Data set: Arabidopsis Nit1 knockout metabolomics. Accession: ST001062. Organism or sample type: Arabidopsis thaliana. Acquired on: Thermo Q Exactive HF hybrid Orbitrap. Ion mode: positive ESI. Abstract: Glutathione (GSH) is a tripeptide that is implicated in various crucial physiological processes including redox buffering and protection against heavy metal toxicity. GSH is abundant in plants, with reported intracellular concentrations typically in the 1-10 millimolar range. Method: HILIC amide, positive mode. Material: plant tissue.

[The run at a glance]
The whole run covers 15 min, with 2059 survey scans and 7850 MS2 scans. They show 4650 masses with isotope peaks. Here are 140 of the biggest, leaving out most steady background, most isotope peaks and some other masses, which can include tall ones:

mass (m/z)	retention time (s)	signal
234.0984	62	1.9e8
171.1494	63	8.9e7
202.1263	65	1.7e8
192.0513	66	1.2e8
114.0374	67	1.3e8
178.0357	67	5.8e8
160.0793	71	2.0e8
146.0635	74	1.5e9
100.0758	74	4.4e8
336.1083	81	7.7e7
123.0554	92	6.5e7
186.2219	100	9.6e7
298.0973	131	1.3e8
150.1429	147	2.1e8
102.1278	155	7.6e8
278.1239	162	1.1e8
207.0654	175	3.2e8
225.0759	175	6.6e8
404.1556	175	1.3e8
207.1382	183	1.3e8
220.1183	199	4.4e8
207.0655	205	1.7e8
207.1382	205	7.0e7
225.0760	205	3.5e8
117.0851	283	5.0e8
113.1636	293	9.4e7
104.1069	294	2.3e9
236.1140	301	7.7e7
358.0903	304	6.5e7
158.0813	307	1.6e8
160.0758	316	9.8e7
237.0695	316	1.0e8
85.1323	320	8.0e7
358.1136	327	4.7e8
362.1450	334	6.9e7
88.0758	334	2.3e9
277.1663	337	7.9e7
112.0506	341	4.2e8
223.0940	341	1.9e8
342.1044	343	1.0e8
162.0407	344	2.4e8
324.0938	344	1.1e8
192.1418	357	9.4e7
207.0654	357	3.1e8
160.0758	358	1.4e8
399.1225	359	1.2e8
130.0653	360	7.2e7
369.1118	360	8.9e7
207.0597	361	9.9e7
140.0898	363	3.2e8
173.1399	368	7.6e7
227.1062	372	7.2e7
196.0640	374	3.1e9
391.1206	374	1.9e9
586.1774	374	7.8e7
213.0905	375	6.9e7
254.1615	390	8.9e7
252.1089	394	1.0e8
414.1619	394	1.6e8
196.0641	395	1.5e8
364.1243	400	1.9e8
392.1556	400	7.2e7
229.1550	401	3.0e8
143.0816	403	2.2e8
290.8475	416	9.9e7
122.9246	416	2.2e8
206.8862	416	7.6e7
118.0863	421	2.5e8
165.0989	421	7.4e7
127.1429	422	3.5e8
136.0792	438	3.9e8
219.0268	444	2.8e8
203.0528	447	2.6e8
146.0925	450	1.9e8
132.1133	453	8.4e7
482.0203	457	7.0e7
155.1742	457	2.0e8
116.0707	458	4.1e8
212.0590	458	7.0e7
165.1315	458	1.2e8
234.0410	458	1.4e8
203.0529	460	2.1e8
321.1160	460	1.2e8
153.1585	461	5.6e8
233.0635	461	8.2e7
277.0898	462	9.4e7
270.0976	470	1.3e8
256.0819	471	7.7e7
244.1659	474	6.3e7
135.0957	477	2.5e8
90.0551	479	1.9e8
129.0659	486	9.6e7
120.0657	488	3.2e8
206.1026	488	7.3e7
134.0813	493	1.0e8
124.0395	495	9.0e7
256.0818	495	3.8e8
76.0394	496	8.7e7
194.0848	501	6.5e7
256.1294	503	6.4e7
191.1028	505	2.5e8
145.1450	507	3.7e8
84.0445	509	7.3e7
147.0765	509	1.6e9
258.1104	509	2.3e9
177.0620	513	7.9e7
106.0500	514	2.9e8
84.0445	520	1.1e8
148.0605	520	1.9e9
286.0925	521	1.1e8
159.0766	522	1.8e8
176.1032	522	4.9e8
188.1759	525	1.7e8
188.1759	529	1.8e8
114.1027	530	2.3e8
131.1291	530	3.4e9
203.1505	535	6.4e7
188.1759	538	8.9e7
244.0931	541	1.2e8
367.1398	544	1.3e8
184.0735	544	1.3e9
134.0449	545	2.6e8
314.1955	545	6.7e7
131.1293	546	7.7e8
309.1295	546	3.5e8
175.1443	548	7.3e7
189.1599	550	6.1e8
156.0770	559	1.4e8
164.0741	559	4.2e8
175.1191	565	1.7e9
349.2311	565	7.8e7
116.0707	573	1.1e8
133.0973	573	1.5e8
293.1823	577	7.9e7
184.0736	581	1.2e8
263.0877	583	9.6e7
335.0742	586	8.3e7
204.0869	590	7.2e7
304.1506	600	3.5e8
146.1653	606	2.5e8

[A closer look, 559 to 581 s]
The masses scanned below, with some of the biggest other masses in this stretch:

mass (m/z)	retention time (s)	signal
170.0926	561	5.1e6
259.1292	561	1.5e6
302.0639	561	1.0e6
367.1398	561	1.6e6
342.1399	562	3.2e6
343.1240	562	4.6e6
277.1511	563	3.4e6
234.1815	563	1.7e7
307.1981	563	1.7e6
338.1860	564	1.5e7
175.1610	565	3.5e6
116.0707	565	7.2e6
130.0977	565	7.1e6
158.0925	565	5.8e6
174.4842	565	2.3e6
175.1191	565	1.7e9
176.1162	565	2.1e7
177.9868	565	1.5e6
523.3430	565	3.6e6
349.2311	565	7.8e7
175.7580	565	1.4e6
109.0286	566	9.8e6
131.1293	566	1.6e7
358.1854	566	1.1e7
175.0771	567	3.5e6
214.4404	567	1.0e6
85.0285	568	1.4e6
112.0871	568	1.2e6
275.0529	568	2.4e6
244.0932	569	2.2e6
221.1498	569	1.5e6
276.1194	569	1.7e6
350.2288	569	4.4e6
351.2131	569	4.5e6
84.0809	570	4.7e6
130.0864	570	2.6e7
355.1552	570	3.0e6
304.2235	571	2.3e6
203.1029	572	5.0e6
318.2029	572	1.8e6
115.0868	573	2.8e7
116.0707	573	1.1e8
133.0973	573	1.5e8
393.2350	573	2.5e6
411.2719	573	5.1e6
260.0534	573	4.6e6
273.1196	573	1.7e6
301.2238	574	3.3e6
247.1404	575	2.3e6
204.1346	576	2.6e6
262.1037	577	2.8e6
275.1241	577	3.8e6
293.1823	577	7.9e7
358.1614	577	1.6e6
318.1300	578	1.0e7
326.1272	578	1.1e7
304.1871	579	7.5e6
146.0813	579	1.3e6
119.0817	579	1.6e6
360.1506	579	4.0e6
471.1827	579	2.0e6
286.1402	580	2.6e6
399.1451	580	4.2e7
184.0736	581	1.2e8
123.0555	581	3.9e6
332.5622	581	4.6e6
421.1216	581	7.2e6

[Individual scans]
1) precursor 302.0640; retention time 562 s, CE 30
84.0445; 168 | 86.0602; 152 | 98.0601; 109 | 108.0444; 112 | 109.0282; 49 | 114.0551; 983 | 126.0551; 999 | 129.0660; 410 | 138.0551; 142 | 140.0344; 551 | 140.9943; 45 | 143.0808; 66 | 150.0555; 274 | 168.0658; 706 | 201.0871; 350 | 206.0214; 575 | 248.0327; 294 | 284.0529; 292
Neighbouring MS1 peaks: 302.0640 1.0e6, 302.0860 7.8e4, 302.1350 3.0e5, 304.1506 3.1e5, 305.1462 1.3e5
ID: [M+H]+ of C8H16NO9P; best candidate, uncertain: N-Acetyl-D-Glucosamine 6-Phosphate, CC(=O)NC1C(O)OC(COP(=O)(O)O)C(O)C1O. Estimated probability 0.58. Class: Organooxygen compounds.
Structure candidates for C8H16NO9P [M+H]+, most likely first:
  N-Acetyl-D-Glucosamine 6-Phosphate, CC(=O)NC1C(O)OC(COP(=O)(O)O)C(O)C1O: 0.58
  N-Acetyl-glucosamine 1-phosphate, CC(=O)NC1C(OP(=O)(O)O)OC(CO)C(O)C1O: 0.04
  not listed: 0.38
Peak formulas, by exact mass:
  84.0445 = C4H6NO+
  86.0602 = C4H8NO+
  98.0601 = C5H8NO+
  108.0444 = C6H6NO+
  109.0282 = C6H5O2+
  114.0551 = C5H8NO2+
  126.0551 = C6H8NO2+
  138.0551 = C7H8NO2+
  140.0344 = C6H6NO3+
  140.9943 = C2H6O5P+
  150.0555 = C8H8NO2+
  206.0214 = C6H9NO5P+
  248.0327 = C8H11NO6P+
  284.0529 = C8H15NO8P+

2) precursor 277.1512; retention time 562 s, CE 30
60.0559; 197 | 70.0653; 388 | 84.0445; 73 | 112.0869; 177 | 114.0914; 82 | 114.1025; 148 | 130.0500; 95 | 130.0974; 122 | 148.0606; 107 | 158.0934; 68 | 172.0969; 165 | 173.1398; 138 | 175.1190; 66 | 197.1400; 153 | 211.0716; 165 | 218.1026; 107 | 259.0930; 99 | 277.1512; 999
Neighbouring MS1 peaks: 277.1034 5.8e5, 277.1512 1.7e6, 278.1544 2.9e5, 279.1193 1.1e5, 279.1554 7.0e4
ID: C10H21N4O5+; most likely C10H20N4O5 as [M+H]+. No structure assigned. Estimated probability 0.93.
Peak formulas, by exact mass:
  70.0653 = C4H8N+
  84.0445 = C4H6NO+
  112.0869 = C5H10N3+
  114.0914 = C6H12NO+
  114.1025 = C5H12N3+
  130.0500 = C5H8NO3+
  130.0974 = C5H12N3O+
  148.0606 = C5H10NO4+
  158.0934 = C6H12N3O2+
  172.0969 = C8H14NO3+
  173.1398 = C7H17N4O+
  175.1190 = C6H15N4O2+
  197.1400 = C9H17N4O+
  218.1026 = C9H16NO5+
  277.1512 = C10H21N4O5+ precursor

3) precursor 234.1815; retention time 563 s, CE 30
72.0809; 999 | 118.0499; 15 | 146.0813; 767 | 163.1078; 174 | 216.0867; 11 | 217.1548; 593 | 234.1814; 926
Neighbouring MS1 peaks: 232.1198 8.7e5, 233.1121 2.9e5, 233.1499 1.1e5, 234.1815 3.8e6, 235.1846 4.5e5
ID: C10H24N3O3+; most likely C10H23N3O3 as [M+H]+. No structure assigned. Estimated probability 0.99.
Structure candidates for C10H23N3O3 [M+H]+, most likely first:
  NCCCCNCCCNC(=O)C(O)CO (in silico): 0.17
  NCCCNCCCCNC(=O)C(O)CO (in silico): 0.05
  not listed: 0.78
Peak formulas, by exact mass:
  72.0809 = C4H10N+
  146.0813 = C6H12NO3+
  163.1078 = C6H15N2O3+
  217.1548 = C10H21N2O3+
  234.1814 = C10H24N3O3+ precursor

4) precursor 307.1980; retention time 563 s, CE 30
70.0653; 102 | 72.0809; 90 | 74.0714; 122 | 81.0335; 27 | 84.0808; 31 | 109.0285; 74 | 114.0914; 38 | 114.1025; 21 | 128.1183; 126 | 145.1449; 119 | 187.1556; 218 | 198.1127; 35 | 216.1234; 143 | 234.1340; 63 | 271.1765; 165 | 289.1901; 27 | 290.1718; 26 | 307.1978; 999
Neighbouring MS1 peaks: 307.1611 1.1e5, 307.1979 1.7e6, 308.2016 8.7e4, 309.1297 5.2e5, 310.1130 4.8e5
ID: C12H27N4O5+; most likely C12H26N4O5 as [M+H]+. No structure assigned. Estimated probability 0.90.
Peak formulas, by exact mass:
  70.0653 = C4H8N+
  72.0809 = C4H10N+
  81.0335 = C5H5O+
  84.0808 = C5H10N+
  109.0285 = C6H5O2+
  114.0914 = C6H12NO+
  114.1025 = C5H12N3+
  128.1183 = C6H14N3+
  145.1449 = C6H17N4+
  187.1556 = C8H19N4O+
  198.1127 = C10H16NO3+
  216.1234 = C10H18NO4+
  234.1340 = C10H20NO5+
  271.1765 = C12H23N4O3+
  290.1718 = C12H24N3O5+
  307.1978 = C12H27N4O5+ precursor

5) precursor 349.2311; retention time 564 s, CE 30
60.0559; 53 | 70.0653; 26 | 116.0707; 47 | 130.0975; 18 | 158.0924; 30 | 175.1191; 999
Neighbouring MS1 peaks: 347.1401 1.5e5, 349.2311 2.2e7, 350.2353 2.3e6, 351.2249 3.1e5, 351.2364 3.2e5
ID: The ion is C12H29N8O4+. Estimated probability 0.99.
Peak formulas, by exact mass:
  116.0707 = C5H10NO2+
  175.1191 = C6H15N4O2+

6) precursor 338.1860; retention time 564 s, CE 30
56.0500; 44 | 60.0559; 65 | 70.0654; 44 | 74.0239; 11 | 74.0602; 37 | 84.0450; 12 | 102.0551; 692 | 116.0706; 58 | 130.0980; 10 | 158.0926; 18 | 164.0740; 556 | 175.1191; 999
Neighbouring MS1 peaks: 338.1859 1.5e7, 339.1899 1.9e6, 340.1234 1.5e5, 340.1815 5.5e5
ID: Level 4: C12H27N5O4S | [M+H]+.
Peak formulas, by exact mass:
  56.0500 = C3H6N+
  70.0654 = C4H8N+
  102.0551 = C4H8NO2+
  116.0706 = C5H10NO2+
  164.0740 = C6H14NO2S+
  175.1191 = C6H15N4O2+

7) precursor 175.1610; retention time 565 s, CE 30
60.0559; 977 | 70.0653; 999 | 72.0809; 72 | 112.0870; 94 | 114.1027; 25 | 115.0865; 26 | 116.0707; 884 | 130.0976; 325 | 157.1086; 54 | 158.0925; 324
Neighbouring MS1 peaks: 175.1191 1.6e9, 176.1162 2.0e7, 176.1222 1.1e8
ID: No confident formula. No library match. The spectrum may be mixed.

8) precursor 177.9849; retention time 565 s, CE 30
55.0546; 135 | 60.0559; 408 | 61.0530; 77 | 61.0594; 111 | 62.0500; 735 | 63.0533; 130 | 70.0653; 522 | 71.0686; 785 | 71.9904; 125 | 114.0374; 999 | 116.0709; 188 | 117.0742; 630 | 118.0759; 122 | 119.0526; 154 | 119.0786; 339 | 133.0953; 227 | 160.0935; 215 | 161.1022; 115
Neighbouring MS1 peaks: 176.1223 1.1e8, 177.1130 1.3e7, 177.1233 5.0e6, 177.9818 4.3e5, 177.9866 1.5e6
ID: No confident formula. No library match.

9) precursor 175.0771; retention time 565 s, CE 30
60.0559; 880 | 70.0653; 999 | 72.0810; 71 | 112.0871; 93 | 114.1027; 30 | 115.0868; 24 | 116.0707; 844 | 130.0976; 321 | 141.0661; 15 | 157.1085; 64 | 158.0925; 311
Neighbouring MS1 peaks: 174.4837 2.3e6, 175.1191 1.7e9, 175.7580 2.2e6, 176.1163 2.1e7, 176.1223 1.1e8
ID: Fragments with one fitting formula: 130.0976 C5H12N3O+, 112.0871 C5H10N3+. No confident formula. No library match. The spectrum may be mixed.

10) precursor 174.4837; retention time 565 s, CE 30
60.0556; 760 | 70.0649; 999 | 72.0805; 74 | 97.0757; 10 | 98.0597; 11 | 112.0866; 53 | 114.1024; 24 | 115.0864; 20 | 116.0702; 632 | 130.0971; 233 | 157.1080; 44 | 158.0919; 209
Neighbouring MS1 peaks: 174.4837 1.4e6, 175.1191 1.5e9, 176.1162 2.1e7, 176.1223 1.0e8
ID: No confident formula. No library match.

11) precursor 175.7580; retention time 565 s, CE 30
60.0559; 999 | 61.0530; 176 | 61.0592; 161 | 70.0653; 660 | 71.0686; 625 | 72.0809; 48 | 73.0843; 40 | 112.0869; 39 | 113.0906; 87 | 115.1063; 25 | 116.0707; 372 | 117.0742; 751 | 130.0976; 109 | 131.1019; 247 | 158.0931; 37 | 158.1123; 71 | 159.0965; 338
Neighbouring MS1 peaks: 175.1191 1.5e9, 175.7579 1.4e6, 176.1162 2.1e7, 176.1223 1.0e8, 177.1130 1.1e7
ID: No confident formula. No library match. The spectrum may be mixed.

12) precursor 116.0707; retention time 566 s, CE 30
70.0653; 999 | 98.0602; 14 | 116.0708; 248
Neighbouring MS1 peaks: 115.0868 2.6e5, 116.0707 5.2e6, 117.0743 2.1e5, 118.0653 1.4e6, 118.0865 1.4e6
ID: The ion is C5H10NO2+. May be an in-source fragment. Estimated probability 1.00.
Peak formulas, by exact mass:
  70.0653 = C4H8N+
  116.0708 = C5H10NO2+ precursor

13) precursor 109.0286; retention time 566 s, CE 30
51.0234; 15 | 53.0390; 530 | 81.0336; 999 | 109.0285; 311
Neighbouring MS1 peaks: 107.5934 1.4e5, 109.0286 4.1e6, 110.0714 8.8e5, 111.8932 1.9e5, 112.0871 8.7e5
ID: The ion is C6H5O2+. Estimated probability 0.99.
Peak formulas, by exact mass:
  53.0390 = C4H5+
  81.0336 = C5H5O+
  109.0285 = C6H5O2+ precursor

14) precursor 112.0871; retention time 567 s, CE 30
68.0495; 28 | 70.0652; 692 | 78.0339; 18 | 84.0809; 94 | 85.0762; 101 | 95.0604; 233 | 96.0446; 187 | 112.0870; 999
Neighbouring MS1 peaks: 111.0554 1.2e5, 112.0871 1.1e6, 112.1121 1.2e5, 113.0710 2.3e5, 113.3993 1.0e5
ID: C5H10N3+; most likely C5H9N3 as [M+H]+. No structure assigned. Estimated probability 0.93.
Structure candidates for C5H9N3 [M+H]+, most likely first:
  2,5-dihydropyrrole-1-carboximidamide, N=C(N)N1CC=CC1: 0.23
  5-imino-3,4-dihydro-2H-pyridin-6-amine, N=C1CCCN=C1N: 0.13
  6-methyl-4,5-dihydropyrimidin-2-amine, CC1=NC(N)=NCC1: 0.07
  not listed: 0.57
Peak formulas, by exact mass:
  68.0495 = C4H6N+
  70.0652 = C4H8N+
  85.0762 = C4H9N2+
  95.0604 = C5H7N2+
  112.0870 = C5H10N3+ precursor

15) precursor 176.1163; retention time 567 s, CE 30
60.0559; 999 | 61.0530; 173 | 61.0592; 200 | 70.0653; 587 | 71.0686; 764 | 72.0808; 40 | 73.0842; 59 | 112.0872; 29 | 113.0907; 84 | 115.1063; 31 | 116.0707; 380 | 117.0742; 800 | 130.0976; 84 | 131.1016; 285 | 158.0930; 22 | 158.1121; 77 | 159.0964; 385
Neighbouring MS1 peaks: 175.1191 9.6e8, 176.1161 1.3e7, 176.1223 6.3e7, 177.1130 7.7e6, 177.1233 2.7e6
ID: Fragments with one fitting formula: 130.0976 C5H12N3O+, 116.0707 C5H10NO2+, 70.0653 C4H8N+. Often a marker: 70.0653 (proline immonium); isomers are possible. No confident formula. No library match. The spectrum may be mixed.

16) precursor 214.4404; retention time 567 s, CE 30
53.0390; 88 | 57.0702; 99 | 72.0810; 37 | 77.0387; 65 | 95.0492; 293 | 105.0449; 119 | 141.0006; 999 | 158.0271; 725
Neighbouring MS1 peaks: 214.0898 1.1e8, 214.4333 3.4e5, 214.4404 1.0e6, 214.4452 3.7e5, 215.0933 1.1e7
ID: No confident formula. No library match. The spectrum may be mixed.

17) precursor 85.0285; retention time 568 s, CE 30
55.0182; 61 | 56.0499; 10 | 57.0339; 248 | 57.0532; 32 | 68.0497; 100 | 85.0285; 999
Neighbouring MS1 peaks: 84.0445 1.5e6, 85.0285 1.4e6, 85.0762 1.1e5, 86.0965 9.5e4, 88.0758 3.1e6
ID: The ion is C4H5O2+. This scan alone may not settle the call. Estimated probability 0.98.
Peak formulas, by exact mass:
  55.0182 = C3H3O+
  57.0339 = C3H5O+
  85.0285 = C4H5O2+ precursor

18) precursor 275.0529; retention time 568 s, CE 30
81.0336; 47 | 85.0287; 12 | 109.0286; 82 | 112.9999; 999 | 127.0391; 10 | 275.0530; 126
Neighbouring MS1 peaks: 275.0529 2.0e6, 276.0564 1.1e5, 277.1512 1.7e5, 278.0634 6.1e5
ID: [M+H]+ of C7H15O9P; best candidate, uncertain: COP(=O)(O)OC1C(O)C(O)C(O)C(O)C1O. Estimated probability 0.66.
Structure candidates for C7H15O9P [M+H]+, most likely first:
  COP(=O)(O)OC1C(O)C(O)C(O)C(O)C1O: 0.66
  not listed: 0.34
Peak formulas, by exact mass:
  81.0336 = C5H5O+
  109.0286 = C6H5O2+
  112.9999 = CH6O4P+
  275.0530 = C7H16O9P+ precursor

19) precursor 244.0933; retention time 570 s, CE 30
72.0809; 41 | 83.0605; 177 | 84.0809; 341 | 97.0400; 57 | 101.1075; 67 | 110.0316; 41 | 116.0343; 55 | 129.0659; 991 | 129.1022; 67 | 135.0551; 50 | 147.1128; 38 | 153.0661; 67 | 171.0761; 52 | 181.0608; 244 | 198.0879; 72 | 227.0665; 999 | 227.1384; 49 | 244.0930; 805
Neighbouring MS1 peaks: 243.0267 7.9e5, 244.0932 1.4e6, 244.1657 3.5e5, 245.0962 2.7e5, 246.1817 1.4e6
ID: C9H14N3O5+; most likely C9H13N3O5 as [M+H]+. No structure assigned. Estimated probability 0.87.
Structure candidates for C9H13N3O5 [M+H]+, most likely first:
  gamma-Glutamyl-beta-cyanoalanine, N#CCC(NC(=O)CCC(N)C(=O)O)C(=O)O: 0.06
  N#CCCC(NC(=O)CC(N)C(=O)O)C(=O)O (in silico): 0.06
  not listed: 0.88
Peak formulas, by exact mass:
  72.0809 = C4H10N+
  83.0605 = C4H7N2+
  84.0809 = C5H10N+
  97.0400 = C4H5N2O+
  116.0343 = C4H6NO3+
  129.0659 = C5H9N2O2+
  129.1022 = C6H13N2O+
  135.0551 = C7H7N2O+
  153.0661 = C7H9N2O2+
  171.0761 = C7H11N2O3+
  181.0608 = C8H9N2O3+
  198.0879 = C8H12N3O3+
  227.0665 = C9H11N2O5+
  244.0930 = C9H14N3O5+ precursor

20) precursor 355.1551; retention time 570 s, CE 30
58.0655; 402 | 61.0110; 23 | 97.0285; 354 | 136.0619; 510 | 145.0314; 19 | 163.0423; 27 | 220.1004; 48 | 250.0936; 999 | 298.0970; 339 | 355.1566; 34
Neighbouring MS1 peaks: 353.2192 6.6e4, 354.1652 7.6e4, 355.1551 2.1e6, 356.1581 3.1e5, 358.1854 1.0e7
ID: Likely S-Adenosylmethioninamine, C[S+](CCCN)CC1OC(n2cnc3c(N)ncnc32)C(O)C1O (C14H23N6O3S, [M]+). Estimated probability 0.82.
Structure candidates for C14H23N6O3S [M]+, most likely first:
  S-Adenosylmethioninamine, C[S+](CCCN)CC1OC(n2cnc3c(N)ncnc32)C(O)C1O: 0.82
  not listed: 0.18
Peak formulas, by exact mass:
  58.0655 = C3H8N+
  97.0285 = C5H5O2+
  136.0619 = C5H6N5+ protonated adenine
  220.1004 = C9H18NO3S+
  250.0936 = C10H12N5O3+ (*CC1OC(n2cnc3c(N)ncnc32)C(O)C1O)
  298.0970 = C11H16N5O3S+
  355.1566 = C14H23N6O3S+ precursor

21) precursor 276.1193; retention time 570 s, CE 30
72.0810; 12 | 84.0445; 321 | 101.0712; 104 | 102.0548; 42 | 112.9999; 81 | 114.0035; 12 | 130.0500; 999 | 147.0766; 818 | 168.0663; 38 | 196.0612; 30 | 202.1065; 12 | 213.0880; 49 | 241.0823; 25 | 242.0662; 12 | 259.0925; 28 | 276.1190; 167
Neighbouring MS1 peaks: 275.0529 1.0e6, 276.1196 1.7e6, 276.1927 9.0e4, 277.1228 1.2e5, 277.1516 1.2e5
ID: The ion is C10H18N3O6+. Estimated probability 1.00. Class: Carboxylic acids and derivatives.
Peak formulas, by exact mass:
  84.0445 = C4H6NO+
  101.0712 = C4H9N2O+
  102.0548 = C4H8NO2+
  130.0500 = C5H8NO3+
  147.0766 = C5H11N2O3+
  213.0880 = C9H13N2O4+
  276.1190 = C10H18N3O6+ precursor

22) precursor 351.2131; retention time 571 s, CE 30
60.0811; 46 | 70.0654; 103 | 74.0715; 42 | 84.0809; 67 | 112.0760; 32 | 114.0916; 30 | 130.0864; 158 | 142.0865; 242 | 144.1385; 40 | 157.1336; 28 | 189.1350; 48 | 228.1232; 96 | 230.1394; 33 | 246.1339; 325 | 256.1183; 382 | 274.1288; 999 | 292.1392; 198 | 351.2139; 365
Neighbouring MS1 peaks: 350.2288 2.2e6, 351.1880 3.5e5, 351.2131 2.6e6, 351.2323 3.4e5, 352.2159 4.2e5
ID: Neutral losses: C3H9N to 292.1392. Fragments with one fitting formula: 142.0865 C7H12NO2+, 130.0864 C6H12NO2+, 84.0809 C5H10N+, 70.0654 C4H8N+. Ranked ion formulas (unconfirmed): C15H31N2O7+, score 0.38. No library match.

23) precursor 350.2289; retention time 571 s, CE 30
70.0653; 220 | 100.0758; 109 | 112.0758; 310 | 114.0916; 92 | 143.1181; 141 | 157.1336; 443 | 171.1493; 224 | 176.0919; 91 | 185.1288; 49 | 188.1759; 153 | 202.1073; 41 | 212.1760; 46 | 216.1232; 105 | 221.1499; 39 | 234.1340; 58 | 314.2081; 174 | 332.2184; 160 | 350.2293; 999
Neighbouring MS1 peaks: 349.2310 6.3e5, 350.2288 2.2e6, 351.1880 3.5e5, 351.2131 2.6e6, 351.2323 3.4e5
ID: C15H32N3O6+; most likely C15H31N3O6 as [M+H]+. No structure assigned. Estimated probability 0.95.
Peak formulas, by exact mass:
  70.0653 = C4H8N+
  100.0758 = C5H10NO+
  112.0758 = C6H10NO+
  114.0916 = C6H12NO+
  143.1181 = C7H15N2O+
  157.1336 = C8H17N2O+
  171.1493 = C9H19N2O+
  176.0919 = C7H14NO4+
  185.1288 = C9H17N2O2+
  188.1759 = C9H22N3O+
  202.1073 = C9H16NO4+
  212.1760 = C11H22N3O+
  216.1232 = C10H18NO4+
  221.1499 = C9H21N2O4+
  234.1340 = C10H20NO5+
  314.2081 = C15H28N3O4+
  332.2184 = C15H30N3O5+
  350.2293 = C15H32N3O6+ precursor

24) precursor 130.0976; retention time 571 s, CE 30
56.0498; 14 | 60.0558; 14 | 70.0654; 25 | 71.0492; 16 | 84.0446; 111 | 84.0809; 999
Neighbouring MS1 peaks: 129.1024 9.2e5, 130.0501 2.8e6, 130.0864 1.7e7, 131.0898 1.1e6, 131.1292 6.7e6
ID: The ion is C5H12N3O+. May be an in-source fragment. The spectrum may be mixed.

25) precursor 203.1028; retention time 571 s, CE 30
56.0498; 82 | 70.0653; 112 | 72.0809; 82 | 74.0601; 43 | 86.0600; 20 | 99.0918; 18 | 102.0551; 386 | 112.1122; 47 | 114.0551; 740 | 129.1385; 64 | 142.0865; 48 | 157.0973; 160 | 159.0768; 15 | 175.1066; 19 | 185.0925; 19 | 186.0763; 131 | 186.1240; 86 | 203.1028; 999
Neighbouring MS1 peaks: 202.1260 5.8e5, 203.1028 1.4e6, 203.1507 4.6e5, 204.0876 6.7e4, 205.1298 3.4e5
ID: The ion is C8H15N2O4+. Estimated probability 1.00. Class: Carboxylic acids and derivatives.
Peak formulas, by exact mass:
  56.0498 = C3H6N+
  70.0653 = C4H8N+
  72.0809 = C4H10N+
  74.0601 = C3H8NO+
  102.0551 = C4H8NO2+
  112.1122 = C7H14N+
  114.0551 = C5H8NO2+
  142.0865 = C7H12NO2+
  157.0973 = C7H13N2O2+
  186.0763 = C8H12NO4+
  203.1028 = C8H15N2O4+ precursor

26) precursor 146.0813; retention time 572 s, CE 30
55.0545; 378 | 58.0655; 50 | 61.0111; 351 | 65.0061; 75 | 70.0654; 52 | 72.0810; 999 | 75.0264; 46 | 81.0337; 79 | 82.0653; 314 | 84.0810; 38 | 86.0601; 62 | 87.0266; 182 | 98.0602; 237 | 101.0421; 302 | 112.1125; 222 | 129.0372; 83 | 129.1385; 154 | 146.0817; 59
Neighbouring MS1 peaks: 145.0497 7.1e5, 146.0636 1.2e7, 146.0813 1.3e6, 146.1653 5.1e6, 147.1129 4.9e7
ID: The ion is C6H12NO3+. Estimated probability 0.94. Class: Carboxylic acids and derivatives. May be an in-source fragment.
Peak formulas, by exact mass:
  55.0545 = C4H7+
  58.0655 = C3H8N+
  70.0654 = C4H8N+
  72.0810 = C4H10N+
  81.0337 = C5H5O+
  82.0653 = C5H8N+
  86.0601 = C4H8NO+
  98.0602 = C5H8NO+
  146.0817 = C6H12NO3+ precursor

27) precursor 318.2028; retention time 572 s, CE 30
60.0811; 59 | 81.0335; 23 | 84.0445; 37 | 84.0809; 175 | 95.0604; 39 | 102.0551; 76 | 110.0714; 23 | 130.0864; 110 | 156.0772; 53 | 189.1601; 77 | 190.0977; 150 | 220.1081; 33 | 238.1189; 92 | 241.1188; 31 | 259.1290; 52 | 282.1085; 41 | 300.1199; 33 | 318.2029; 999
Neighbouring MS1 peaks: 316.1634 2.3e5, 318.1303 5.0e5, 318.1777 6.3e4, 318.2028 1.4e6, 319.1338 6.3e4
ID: C14H28N3O5+; most likely C14H27N3O5 as [M+H]+. No structure assigned. Estimated probability 0.76. Class: Carboxylic acids and derivatives.
Peak formulas, by exact mass:
  60.0811 = C3H10N+
  81.0335 = C5H5O+
  84.0445 = C4H6NO+
  84.0809 = C5H10N+
  95.0604 = C5H7N2+
  102.0551 = C4H8NO2+
  110.0714 = C5H8N3+
  130.0864 = C6H12NO2+
  156.0772 = C6H10N3O2+
  189.1601 = C9H21N2O2+
  220.1081 = C11H14N3O2+
  238.1189 = C11H16N3O3+
  241.1188 = C11H17N2O4+
  259.1290 = C11H19N2O5+
  318.2029 = C14H28N3O5+ precursor

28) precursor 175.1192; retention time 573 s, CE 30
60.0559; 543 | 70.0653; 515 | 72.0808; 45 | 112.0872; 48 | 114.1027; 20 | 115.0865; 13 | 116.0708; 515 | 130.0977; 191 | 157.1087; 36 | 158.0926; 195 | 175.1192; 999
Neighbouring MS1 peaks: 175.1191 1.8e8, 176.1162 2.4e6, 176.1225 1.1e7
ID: Putatively Arginine (C6H14N4O2, [M+H]+): C(=O)(O)C(N)CCCN=C(N)N Stereochemistry is not determined. Compound class: Organic acids and derivatives > Carboxylic acids and derivatives.
Peak formulas, by exact mass:
  70.0653 = C4H8N+
  72.0808 = C4H10N+
  112.0872 = C5H10N3+
  114.1027 = C5H12N3+
  115.0865 = C5H11N2O+
  116.0708 = C5H10NO2+ (*CCCC(N)C(=O)O)
  130.0977 = C5H12N3O+
  157.1087 = C6H13N4O+
  158.0926 = C6H12N3O2+
  175.1192 = C6H15N4O2+ precursor

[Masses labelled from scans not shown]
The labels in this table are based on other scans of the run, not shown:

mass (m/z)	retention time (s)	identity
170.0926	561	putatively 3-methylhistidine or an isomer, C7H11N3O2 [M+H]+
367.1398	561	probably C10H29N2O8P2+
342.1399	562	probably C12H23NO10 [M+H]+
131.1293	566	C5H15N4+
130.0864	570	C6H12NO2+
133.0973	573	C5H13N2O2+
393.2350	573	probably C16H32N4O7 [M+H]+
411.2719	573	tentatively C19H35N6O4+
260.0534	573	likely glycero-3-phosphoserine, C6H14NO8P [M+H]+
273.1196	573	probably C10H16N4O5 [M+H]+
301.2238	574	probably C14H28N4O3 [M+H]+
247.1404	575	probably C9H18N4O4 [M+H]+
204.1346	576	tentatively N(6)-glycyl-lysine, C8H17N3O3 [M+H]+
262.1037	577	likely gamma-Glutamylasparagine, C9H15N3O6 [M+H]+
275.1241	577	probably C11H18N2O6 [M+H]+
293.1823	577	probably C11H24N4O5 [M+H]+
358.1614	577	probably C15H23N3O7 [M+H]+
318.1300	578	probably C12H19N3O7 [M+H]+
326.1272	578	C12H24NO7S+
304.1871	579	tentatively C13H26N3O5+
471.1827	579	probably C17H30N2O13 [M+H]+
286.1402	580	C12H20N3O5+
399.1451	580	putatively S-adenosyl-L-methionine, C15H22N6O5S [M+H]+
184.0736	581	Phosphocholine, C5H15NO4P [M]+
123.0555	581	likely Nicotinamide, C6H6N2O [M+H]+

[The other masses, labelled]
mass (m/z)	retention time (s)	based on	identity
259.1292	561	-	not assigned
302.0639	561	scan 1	tentatively N-Acetyl-D-Glucosamine 6-Phosphate, C8H16NO9P [M+H]+
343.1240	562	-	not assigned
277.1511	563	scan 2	probably C10H20N4O5 [M+H]+
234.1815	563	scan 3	probably C10H23N3O3 [M+H]+
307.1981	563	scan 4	probably C12H26N4O5 [M+H]+
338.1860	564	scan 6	probably C12H27N5O4S [M+H]+
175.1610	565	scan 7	not assigned
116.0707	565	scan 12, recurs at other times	C5H10NO2+ (perhaps background, or a peak's tail)
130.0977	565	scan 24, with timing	C5H12N3O+, probably an in-source fragment of the molecule that gives 175.1191 (putatively Arginine)
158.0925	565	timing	probably [M+H-NH3]+ of the molecule that gives 175.1191 (putatively Arginine)
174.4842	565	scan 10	not assigned
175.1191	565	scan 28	putatively Arginine, C6H14N4O2 [M+H]+
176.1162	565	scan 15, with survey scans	probably an isotope peak of 175.1191
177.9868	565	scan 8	not assigned
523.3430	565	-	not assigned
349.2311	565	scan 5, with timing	probably [2M+H]+ of the molecule that gives 175.1191 (putatively Arginine)
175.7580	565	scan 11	not assigned
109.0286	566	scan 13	C6H5O2+
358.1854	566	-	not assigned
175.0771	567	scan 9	not assigned
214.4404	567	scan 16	not assigned
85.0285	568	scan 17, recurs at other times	probably C4H5O2+ (perhaps background, or a peak's tail)
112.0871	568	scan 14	probably C5H9N3 [M+H]+
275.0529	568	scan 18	tentatively COP(=O)(O)OC1C(O)C(O)C(O)C(O)C1O, C7H15O9P [M+H]+
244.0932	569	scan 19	probably C9H13N3O5 [M+H]+
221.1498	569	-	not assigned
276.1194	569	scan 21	C10H18N3O6+
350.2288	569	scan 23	probably C15H31N3O6 [M+H]+
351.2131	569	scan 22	not assigned
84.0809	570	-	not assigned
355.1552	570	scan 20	likely S-Adenosylmethioninamine, C14H23N6O3S [M]+
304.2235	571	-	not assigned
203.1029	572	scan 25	C8H15N2O4+
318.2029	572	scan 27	probably C14H27N3O5 [M+H]+
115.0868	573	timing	probably [M+H-H2O]+ of the molecule that gives 133.0973 (C5H12N2O2)
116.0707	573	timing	probably [M+H-NH3]+ of the molecule that gives 133.0973 (C5H12N2O2)
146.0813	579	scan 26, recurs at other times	C6H12NO3+ (perhaps background, or a peak's tail)
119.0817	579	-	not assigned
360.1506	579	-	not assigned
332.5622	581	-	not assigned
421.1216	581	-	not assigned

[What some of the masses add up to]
- At 565 s, 4 masses probably come from one molecule, putatively Arginine (C6H14N4O2): 175.1191 [M+H]+, 349.2311 [2M+H]+, 158.0925 [M+H-NH3]+ and 130.0977 fragment.
- At 573 s, 3 masses probably come from one molecule, C5H12N2O2: 133.0973 [M+H]+, 115.0868 [M+H-H2O]+ and 116.0707 [M+H-NH3]+.